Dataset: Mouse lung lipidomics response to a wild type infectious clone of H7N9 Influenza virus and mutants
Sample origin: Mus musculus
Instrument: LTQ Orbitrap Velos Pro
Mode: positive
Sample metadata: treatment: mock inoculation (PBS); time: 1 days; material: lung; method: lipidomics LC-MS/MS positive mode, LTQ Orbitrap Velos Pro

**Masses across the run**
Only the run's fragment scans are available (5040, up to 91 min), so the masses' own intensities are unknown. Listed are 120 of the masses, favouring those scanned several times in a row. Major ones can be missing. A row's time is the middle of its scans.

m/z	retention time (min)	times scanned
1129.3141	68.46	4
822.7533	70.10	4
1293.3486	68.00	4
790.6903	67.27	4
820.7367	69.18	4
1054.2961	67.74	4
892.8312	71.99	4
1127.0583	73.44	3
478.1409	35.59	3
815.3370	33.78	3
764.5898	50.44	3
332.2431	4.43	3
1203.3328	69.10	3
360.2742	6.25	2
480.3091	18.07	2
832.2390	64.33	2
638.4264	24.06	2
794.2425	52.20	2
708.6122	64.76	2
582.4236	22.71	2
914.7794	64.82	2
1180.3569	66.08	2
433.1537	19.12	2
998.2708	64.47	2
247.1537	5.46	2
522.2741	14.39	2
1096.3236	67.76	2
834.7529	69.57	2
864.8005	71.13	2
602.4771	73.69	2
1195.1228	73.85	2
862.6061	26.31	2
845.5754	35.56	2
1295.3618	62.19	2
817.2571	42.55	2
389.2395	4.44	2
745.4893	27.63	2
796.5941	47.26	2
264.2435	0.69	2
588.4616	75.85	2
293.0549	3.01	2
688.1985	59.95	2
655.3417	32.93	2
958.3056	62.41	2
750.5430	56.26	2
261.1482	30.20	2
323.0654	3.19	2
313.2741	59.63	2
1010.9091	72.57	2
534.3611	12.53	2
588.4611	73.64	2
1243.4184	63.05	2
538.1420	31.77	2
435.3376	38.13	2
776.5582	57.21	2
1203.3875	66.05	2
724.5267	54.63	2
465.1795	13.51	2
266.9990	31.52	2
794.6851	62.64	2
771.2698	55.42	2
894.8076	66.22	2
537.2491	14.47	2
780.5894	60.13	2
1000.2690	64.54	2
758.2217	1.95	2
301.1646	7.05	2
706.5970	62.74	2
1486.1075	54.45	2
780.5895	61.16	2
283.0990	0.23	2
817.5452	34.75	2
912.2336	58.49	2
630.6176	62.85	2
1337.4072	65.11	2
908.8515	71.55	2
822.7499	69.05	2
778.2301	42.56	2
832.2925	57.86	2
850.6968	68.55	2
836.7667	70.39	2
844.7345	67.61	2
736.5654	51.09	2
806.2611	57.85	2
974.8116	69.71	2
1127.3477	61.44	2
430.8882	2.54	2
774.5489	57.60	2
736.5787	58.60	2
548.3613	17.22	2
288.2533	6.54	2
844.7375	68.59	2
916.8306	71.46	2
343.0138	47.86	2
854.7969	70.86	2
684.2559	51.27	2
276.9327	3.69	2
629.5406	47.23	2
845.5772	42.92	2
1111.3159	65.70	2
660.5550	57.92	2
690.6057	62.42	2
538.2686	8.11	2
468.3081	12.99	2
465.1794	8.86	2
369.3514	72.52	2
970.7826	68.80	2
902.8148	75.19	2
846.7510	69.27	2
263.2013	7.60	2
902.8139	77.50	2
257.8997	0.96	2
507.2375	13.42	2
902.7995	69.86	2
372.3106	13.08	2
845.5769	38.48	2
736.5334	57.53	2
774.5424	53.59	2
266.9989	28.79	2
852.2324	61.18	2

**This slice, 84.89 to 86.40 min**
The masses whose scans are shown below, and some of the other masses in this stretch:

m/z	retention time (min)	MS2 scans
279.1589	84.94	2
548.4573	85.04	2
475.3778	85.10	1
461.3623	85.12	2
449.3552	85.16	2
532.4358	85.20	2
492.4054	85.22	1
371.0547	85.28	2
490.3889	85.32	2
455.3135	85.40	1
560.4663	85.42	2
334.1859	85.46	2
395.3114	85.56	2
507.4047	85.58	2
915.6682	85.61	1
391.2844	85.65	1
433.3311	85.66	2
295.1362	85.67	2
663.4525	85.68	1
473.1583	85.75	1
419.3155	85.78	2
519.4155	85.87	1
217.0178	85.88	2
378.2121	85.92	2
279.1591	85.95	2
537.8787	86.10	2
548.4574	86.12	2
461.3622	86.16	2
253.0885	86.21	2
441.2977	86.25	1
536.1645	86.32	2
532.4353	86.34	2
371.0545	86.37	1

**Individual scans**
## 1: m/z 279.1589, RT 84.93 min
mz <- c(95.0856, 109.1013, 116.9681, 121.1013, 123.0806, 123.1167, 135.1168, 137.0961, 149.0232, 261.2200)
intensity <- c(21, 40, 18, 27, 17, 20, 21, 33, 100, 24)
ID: Composition C16H23O4+; not identified further. (p = 1.00).
Assigned peaks:
149.0232 C8H5O3+
137.0961 C9H13O+
135.1168 C10H15+
123.1167 C9H15+
123.0806 C8H11O+
121.1013 C9H13+
109.1013 C8H13+
95.0856 C7H11+

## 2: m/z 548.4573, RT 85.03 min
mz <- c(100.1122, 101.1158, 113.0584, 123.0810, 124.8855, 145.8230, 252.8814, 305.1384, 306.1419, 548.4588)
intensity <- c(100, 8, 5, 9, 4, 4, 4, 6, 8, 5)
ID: Low-mass fragments fit 123.0810 C8H11O+, 100.1122 C6H14N+. Candidate ion formulas, none certain: C36H58N3O+, score 0.15.

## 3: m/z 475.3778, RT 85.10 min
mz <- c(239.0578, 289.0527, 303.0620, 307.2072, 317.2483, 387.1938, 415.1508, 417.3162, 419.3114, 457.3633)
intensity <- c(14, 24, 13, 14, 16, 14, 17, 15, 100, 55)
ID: Ion formula probably C30H51O4+. Much of the strong signal is not assigned to this ion.

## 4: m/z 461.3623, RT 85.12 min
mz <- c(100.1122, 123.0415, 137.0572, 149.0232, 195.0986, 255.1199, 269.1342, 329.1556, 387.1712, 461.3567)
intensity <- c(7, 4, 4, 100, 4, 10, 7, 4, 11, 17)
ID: C29H49O4+; most likely C29H48O4 as [M+H]+. No structure assigned. (p = 0.86). Class: Benzene and substituted derivatives. This scan alone may not settle the call.
Assigned peaks:
149.0232 C8H5O3+
Candidates for C29H48O4 [M+H]+, with the chance of each:
1-O-decyl 2-O-undecyl benzene-1,2-dicarboxylate, CCCCCCCCCCCOC(=O)c1ccccc1C(=O)OCCCCCCCCCC 0.13
2-henicosoxycarbonylbenzoic acid, CCCCCCCCCCCCCCCCCCCCCOC(=O)c1ccccc1C(=O)O 0.08
other 0.79

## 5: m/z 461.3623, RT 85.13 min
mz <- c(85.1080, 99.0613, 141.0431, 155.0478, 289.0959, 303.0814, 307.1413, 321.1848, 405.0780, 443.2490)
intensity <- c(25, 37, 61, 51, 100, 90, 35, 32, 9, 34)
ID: Composition C29H49O4+; not identified further. This scan alone may not settle the call. Much of the strong signal is not assigned to this ion.

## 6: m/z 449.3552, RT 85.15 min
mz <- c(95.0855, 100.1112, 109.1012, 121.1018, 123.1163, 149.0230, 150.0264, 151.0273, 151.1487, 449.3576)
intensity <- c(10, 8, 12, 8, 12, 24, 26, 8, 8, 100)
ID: Low-mass fragments fit 151.1487 C11H19+, 123.1163 C9H15+, 121.1018 C9H13+, 109.1012 C8H13+, 95.0855 C7H11+.

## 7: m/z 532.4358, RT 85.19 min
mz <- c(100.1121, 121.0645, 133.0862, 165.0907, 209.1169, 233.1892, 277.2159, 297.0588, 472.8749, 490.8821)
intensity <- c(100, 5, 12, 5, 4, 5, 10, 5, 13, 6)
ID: Ion formula probably C33H58NO4+. This scan alone may not settle the call. (p = 0.73).
Assigned peaks:
277.2159 C18H29O2+
233.1892 C16H25O+
209.1169 C12H17O3+
165.0907 C10H13O2+
121.0645 C8H9O+
100.1121 C6H14N+

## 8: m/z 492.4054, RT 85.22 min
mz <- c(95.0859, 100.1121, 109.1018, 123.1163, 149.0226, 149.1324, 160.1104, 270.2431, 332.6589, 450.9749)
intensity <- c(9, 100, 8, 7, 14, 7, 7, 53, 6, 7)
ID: Ion formula probably C30H54NO4+. This scan alone may not settle the call. (p = 0.69).
Assigned peaks:
270.2431 C16H32NO2+
149.1324 C11H17+
149.0226 C8H5O3+
123.1163 C9H15+
109.1018 C8H13+
100.1121 C6H14N+
95.0859 C7H11+

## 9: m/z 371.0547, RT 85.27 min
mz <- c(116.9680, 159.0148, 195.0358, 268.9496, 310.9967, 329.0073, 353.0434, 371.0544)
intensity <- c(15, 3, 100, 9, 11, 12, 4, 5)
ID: Reads as metal adduct ion. (p = 0.78)

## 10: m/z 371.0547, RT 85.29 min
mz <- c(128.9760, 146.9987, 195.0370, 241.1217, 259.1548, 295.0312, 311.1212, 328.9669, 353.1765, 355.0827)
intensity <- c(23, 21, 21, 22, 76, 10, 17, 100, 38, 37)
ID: Reads as metal adduct ion. This scan alone may not settle the call. (p = 0.76)

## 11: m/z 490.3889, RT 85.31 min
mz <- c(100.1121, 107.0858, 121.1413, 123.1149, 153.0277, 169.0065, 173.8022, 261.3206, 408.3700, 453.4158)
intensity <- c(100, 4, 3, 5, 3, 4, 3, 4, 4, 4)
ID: Composition C30H52NO4+; not identified further. (p = 0.93).
Assigned peaks:
107.0858 C8H11+
100.1121 C6H14N+
Candidates for C30H51NO4 [M+H]+, with the chance of each:
CC1CCCN(C(=O)CCC(C)C2CCC3C4C(O)CC5CC(O)CCC5(C)C4CC(O)C23C)C1 0.11
CC(CCC(=O)NC1CCCCC1)C1CCC2C3C(O)CC4CC(O)CCC4(C)C3CC(O)C12C 0.10
other 0.79

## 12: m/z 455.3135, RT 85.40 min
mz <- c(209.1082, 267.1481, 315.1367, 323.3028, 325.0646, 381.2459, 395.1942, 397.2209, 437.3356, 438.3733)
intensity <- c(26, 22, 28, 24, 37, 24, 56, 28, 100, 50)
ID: Ion formula probably C27H44NaO4+. This scan alone may not settle the call.

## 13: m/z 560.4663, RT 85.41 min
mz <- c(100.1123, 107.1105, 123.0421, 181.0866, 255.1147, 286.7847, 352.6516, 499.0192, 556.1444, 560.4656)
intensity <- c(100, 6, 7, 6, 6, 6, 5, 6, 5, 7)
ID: Ion formula probably C35H62NO4+. This scan alone may not settle the call. (p = 0.80).
Assigned peaks:
560.4656 C35H62NO4+ (precursor)
181.0866 C10H13O3+
100.1123 C6H14N+

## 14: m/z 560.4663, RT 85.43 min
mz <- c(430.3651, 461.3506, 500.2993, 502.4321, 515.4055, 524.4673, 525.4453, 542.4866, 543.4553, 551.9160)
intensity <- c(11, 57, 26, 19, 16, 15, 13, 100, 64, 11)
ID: Ion formula probably C35H62NO4+. This scan alone may not settle the call.

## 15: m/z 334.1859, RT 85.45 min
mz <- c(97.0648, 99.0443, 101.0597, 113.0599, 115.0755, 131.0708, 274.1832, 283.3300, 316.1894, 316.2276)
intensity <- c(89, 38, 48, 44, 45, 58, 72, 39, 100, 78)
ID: Ion formula probably C15H28NO7+. The call may need more than this one scan.

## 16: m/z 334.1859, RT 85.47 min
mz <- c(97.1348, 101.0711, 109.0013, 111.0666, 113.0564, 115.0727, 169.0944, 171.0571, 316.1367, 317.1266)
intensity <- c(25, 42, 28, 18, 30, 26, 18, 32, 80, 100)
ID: Low-mass fragments fit 111.0666 C4H7N4+, 101.0711 C4H9N2O+.

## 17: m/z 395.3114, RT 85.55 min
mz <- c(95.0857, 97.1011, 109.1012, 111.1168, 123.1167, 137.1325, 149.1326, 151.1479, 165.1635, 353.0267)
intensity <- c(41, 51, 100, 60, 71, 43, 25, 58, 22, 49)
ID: Low-mass fragments fit 165.1635 C12H21+, 151.1479 C11H19+, 149.1326 C11H17+, 137.1325 C10H17+, 123.1167 C9H15+, 111.1168 C8H15+, 109.1012 C8H13+, 97.1011 C7H13+, 95.0857 C7H11+.

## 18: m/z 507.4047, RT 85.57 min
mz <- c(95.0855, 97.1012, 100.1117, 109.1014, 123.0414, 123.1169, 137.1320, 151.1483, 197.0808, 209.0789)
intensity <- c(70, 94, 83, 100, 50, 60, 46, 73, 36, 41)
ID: Ion formula probably C31H55O5+. This scan alone may not settle the call. (p = 0.70).
Assigned peaks:
197.0808 C10H13O4+
151.1483 C11H19+
137.1320 C10H17+
123.1169 C9H15+
109.1014 C8H13+
97.1012 C7H13+
95.0855 C7H11+

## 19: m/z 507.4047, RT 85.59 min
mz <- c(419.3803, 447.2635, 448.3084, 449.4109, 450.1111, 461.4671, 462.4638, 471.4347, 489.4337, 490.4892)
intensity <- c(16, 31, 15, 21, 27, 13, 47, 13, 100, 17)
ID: Ion formula probably C31H55O5+. This scan alone may not settle the call. Much of the strong signal is not assigned to this ion.

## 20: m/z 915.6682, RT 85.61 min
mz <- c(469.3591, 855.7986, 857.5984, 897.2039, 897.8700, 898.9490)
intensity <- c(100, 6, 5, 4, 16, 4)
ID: Ion formula probably C56H92NaO8+. This scan alone may not settle the call. Much of the strong signal is not assigned to this ion.

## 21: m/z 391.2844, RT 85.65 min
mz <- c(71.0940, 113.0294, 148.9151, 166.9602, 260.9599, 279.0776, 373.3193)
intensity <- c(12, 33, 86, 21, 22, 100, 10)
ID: Ion formula probably C24H39O4+. This scan alone may not settle the call. Much of the strong signal is not assigned to this ion.

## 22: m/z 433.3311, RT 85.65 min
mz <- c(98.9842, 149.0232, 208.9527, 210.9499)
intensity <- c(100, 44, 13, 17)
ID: Ion formula probably C27H45O4+. Another ion of the same compound would help confirm this. Much of the strong signal is not assigned to this ion.

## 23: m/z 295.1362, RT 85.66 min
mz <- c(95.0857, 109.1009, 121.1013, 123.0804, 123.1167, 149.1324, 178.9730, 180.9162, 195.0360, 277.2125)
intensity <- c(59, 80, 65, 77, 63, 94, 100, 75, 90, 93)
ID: Low-mass fragments fit 149.1324 C11H17+, 123.1167 C9H15+, 123.0804 C8H11O+, 121.1013 C9H13+, 109.1009 C8H13+, 95.0857 C7H11+.

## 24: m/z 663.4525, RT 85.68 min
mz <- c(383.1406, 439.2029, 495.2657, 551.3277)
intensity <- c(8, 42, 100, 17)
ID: [M+H]+ of Tris(2,4-di-tert-butylphenyl)phosphate (C42H63O4P); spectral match. CC(C)(C)c1ccc(OP(=O)(Oc2ccc(C(C)(C)C)cc2C(C)(C)C)Oc2ccc(C(C)(C)C)cc2C(C)(C)C)c(C(C)(C)C)c1. Compound class: Organic acids and derivatives > Organic phosphoric acids and derivatives.
Assigned peaks:
551.3277 C34H48O4P+
495.2657 C30H40O4P+
439.2029 C26H32O4P+
383.1406 C22H24O4P+

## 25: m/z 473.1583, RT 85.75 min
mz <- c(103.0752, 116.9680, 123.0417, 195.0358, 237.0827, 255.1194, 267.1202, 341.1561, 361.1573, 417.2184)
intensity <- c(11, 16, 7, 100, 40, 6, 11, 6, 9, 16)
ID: Low-mass fragments fit 103.0752 C5H11O2+.

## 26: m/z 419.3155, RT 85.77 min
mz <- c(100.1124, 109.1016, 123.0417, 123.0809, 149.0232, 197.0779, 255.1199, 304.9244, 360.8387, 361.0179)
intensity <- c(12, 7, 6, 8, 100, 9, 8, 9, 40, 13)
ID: [M+H]+ of C26H42O4; a weak lead is Diisononyl phthalate, CC(C)CCCCCCOC(=O)c1ccccc1C(=O)OCCCCCCC(C)C or something close to it. (p = 0.50).
Assigned peaks:
149.0232 C8H5O3+
123.0809 C8H11O+
109.1016 C8H13+

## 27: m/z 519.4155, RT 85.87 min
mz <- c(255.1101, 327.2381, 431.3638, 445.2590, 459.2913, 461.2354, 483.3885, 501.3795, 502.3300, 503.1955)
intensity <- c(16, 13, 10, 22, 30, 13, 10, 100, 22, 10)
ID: Ion formula probably C31H55N2O4+. This scan alone may not settle the call.

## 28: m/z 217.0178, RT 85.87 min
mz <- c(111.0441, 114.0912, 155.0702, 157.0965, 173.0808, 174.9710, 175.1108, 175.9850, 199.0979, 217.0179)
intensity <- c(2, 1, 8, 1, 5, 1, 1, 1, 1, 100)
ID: Losses from the precursor: C3H6 to 174.9710. Low-mass fragments fit 111.0441 C6H7O2+.

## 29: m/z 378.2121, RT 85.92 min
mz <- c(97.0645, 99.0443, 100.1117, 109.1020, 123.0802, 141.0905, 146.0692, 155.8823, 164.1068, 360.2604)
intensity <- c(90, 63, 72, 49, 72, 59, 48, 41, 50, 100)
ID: Ion formula probably C17H32NO8+. The call may need more than this one scan. (p = 0.68).
Assigned peaks:
164.1068 C10H14NO+
141.0905 C8H13O2+
123.0802 C8H11O+
109.1020 C8H13+
99.0443 C5H7O2+
97.0645 C6H9O+

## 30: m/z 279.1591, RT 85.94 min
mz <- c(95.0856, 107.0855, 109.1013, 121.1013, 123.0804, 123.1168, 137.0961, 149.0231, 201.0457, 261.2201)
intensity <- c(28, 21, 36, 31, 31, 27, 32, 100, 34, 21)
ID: C16H23O4+; most likely C16H22O4 as [M+H]+. No structure assigned. (p = 0.84). Class: Benzene and substituted derivatives.
Assigned peaks:
149.0231 C8H5O3+
137.0961 C9H13O+
123.1168 C9H15+
123.0804 C8H11O+
121.1013 C9H13+
109.1013 C8H13+
107.0855 C8H11+
95.0856 C7H11+

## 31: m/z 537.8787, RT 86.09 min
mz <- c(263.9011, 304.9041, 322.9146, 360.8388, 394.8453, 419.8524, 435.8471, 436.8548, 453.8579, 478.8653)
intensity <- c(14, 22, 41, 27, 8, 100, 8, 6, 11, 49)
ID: Reads as inorganic or metal-containing ion. (p = 0.80)

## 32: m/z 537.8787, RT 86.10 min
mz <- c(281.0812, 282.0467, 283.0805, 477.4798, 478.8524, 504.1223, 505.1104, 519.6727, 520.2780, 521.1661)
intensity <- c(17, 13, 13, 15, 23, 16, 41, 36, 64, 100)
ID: Reads as inorganic or metal-containing ion. This scan alone may not settle the call. (p = 0.78)

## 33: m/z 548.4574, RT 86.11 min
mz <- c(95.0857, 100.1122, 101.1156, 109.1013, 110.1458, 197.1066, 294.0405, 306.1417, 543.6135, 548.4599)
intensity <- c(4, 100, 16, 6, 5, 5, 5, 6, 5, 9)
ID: Low-mass fragments fit 109.1013 C8H13+, 100.1122 C6H14N+. Candidate ion formulas, none certain: C36H58N3O+, score 0.16.

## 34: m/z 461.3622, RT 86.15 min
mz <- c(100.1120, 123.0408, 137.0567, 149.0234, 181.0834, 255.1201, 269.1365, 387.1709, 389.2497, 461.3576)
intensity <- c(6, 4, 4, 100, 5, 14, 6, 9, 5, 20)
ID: C29H49O4+; most likely C29H48O4 as [M+H]+. No structure assigned. (p = 0.75). Class: Benzene and substituted derivatives. This scan alone may not settle the call.
Assigned peaks:
461.3576 C29H49O4+ (precursor)
149.0234 C8H5O3+
Candidates for C29H48O4 [M+H]+, with the chance of each:
1-O-decyl 2-O-undecyl benzene-1,2-dicarboxylate, CCCCCCCCCCCOC(=O)c1ccccc1C(=O)OCCCCCCCCCC 0.15
2-henicosoxycarbonylbenzoic acid, CCCCCCCCCCCCCCCCCCCCCOC(=O)c1ccccc1C(=O)O 0.05
other 0.80

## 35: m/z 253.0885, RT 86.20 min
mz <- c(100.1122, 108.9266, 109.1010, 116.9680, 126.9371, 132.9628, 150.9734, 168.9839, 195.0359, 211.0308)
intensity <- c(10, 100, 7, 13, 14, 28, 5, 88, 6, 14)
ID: Low-mass fragments fit 109.1010 C8H13+.

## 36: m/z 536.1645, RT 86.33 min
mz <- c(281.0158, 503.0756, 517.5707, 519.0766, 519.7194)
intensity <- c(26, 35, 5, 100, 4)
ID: Reads as siloxane background ion. This scan alone may not settle the call. (p = 0.93)

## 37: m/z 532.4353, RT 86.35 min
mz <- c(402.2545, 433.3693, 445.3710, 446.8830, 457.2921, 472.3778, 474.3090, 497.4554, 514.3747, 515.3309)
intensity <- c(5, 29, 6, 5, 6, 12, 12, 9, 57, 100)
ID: Ion formula probably C33H58NO4+. This scan alone may not settle the call. Much of the strong signal is not assigned to this ion.

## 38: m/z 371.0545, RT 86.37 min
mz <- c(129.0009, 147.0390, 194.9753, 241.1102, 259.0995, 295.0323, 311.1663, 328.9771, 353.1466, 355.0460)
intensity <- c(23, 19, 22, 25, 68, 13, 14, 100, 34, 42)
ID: Reads as metal adduct ion. This scan alone may not settle the call. (p = 0.74)

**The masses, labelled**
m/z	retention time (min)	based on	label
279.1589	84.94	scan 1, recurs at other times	C16H23O4+ (perhaps background, or a peak's tail)
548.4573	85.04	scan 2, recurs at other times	unknown (perhaps background, or a peak's tail)
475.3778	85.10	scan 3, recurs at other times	tentatively C30H51O4+ (the spectrum may be mixed) (perhaps background, or a peak's tail)
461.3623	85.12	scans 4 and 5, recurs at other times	probably C29H48O4 [M+H]+ (perhaps background, or a peak's tail)
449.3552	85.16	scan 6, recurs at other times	unknown (perhaps background, or a peak's tail)
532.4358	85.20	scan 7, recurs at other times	tentatively C33H58NO4+ (perhaps background, or a peak's tail)
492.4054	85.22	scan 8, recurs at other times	tentatively C30H54NO4+ (perhaps background, or a peak's tail)
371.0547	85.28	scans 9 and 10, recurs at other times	probably a metal adduct ion (perhaps background, or a peak's tail)
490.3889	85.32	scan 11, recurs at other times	C30H52NO4+ (perhaps background, or a peak's tail)
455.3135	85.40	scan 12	tentatively C27H44NaO4+
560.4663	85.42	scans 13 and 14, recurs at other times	tentatively C35H62NO4+ (perhaps background, or a peak's tail)
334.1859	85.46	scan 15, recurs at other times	tentatively C15H28NO7+ (perhaps background, or a peak's tail)
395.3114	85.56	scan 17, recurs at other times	unknown (perhaps background, or a peak's tail)
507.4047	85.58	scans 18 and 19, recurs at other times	tentatively C31H55O5+ (perhaps background, or a peak's tail)
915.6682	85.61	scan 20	tentatively C56H92NaO8+ (the spectrum may be mixed)
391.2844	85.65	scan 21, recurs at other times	tentatively C24H39O4+ (the spectrum may be mixed) (perhaps background, or a peak's tail)
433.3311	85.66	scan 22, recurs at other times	tentatively C27H45O4+ (the spectrum may be mixed) (perhaps background, or a peak's tail)
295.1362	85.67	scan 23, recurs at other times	unknown (perhaps background, or a peak's tail)
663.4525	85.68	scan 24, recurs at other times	putatively Tris(2,4-di-tert-butylphenyl)phosphate, C42H63O4P [M+H]+, usually a lab contaminant (perhaps background, or a peak's tail)
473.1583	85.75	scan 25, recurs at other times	unknown (perhaps background, or a peak's tail)
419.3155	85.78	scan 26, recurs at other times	tentatively Diisononyl phthalate or an isomer, C26H42O4 [M+H]+, usually a lab contaminant (perhaps background, or a peak's tail)
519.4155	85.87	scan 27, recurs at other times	tentatively C31H55N2O4+ (perhaps background, or a peak's tail)
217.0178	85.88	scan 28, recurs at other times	unknown (perhaps background, or a peak's tail)
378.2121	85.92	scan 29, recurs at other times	tentatively C17H32NO8+ (perhaps background, or a peak's tail)
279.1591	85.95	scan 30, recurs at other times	probably C16H22O4 [M+H]+ (perhaps background, or a peak's tail)
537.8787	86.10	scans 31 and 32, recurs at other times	probably an inorganic or metal-containing ion (perhaps background, or a peak's tail)
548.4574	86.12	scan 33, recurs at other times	unknown (perhaps background, or a peak's tail)
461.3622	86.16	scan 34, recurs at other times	probably C29H48O4 [M+H]+ (perhaps background, or a peak's tail)
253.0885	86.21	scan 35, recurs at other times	unknown (perhaps background, or a peak's tail)
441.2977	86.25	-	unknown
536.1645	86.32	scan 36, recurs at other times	probably a siloxane background ion (perhaps background, or a peak's tail)
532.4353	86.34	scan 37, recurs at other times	tentatively C33H58NO4+ (the spectrum may be mixed) (perhaps background, or a peak's tail)
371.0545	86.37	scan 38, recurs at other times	probably a metal adduct ion (perhaps background, or a peak's tail)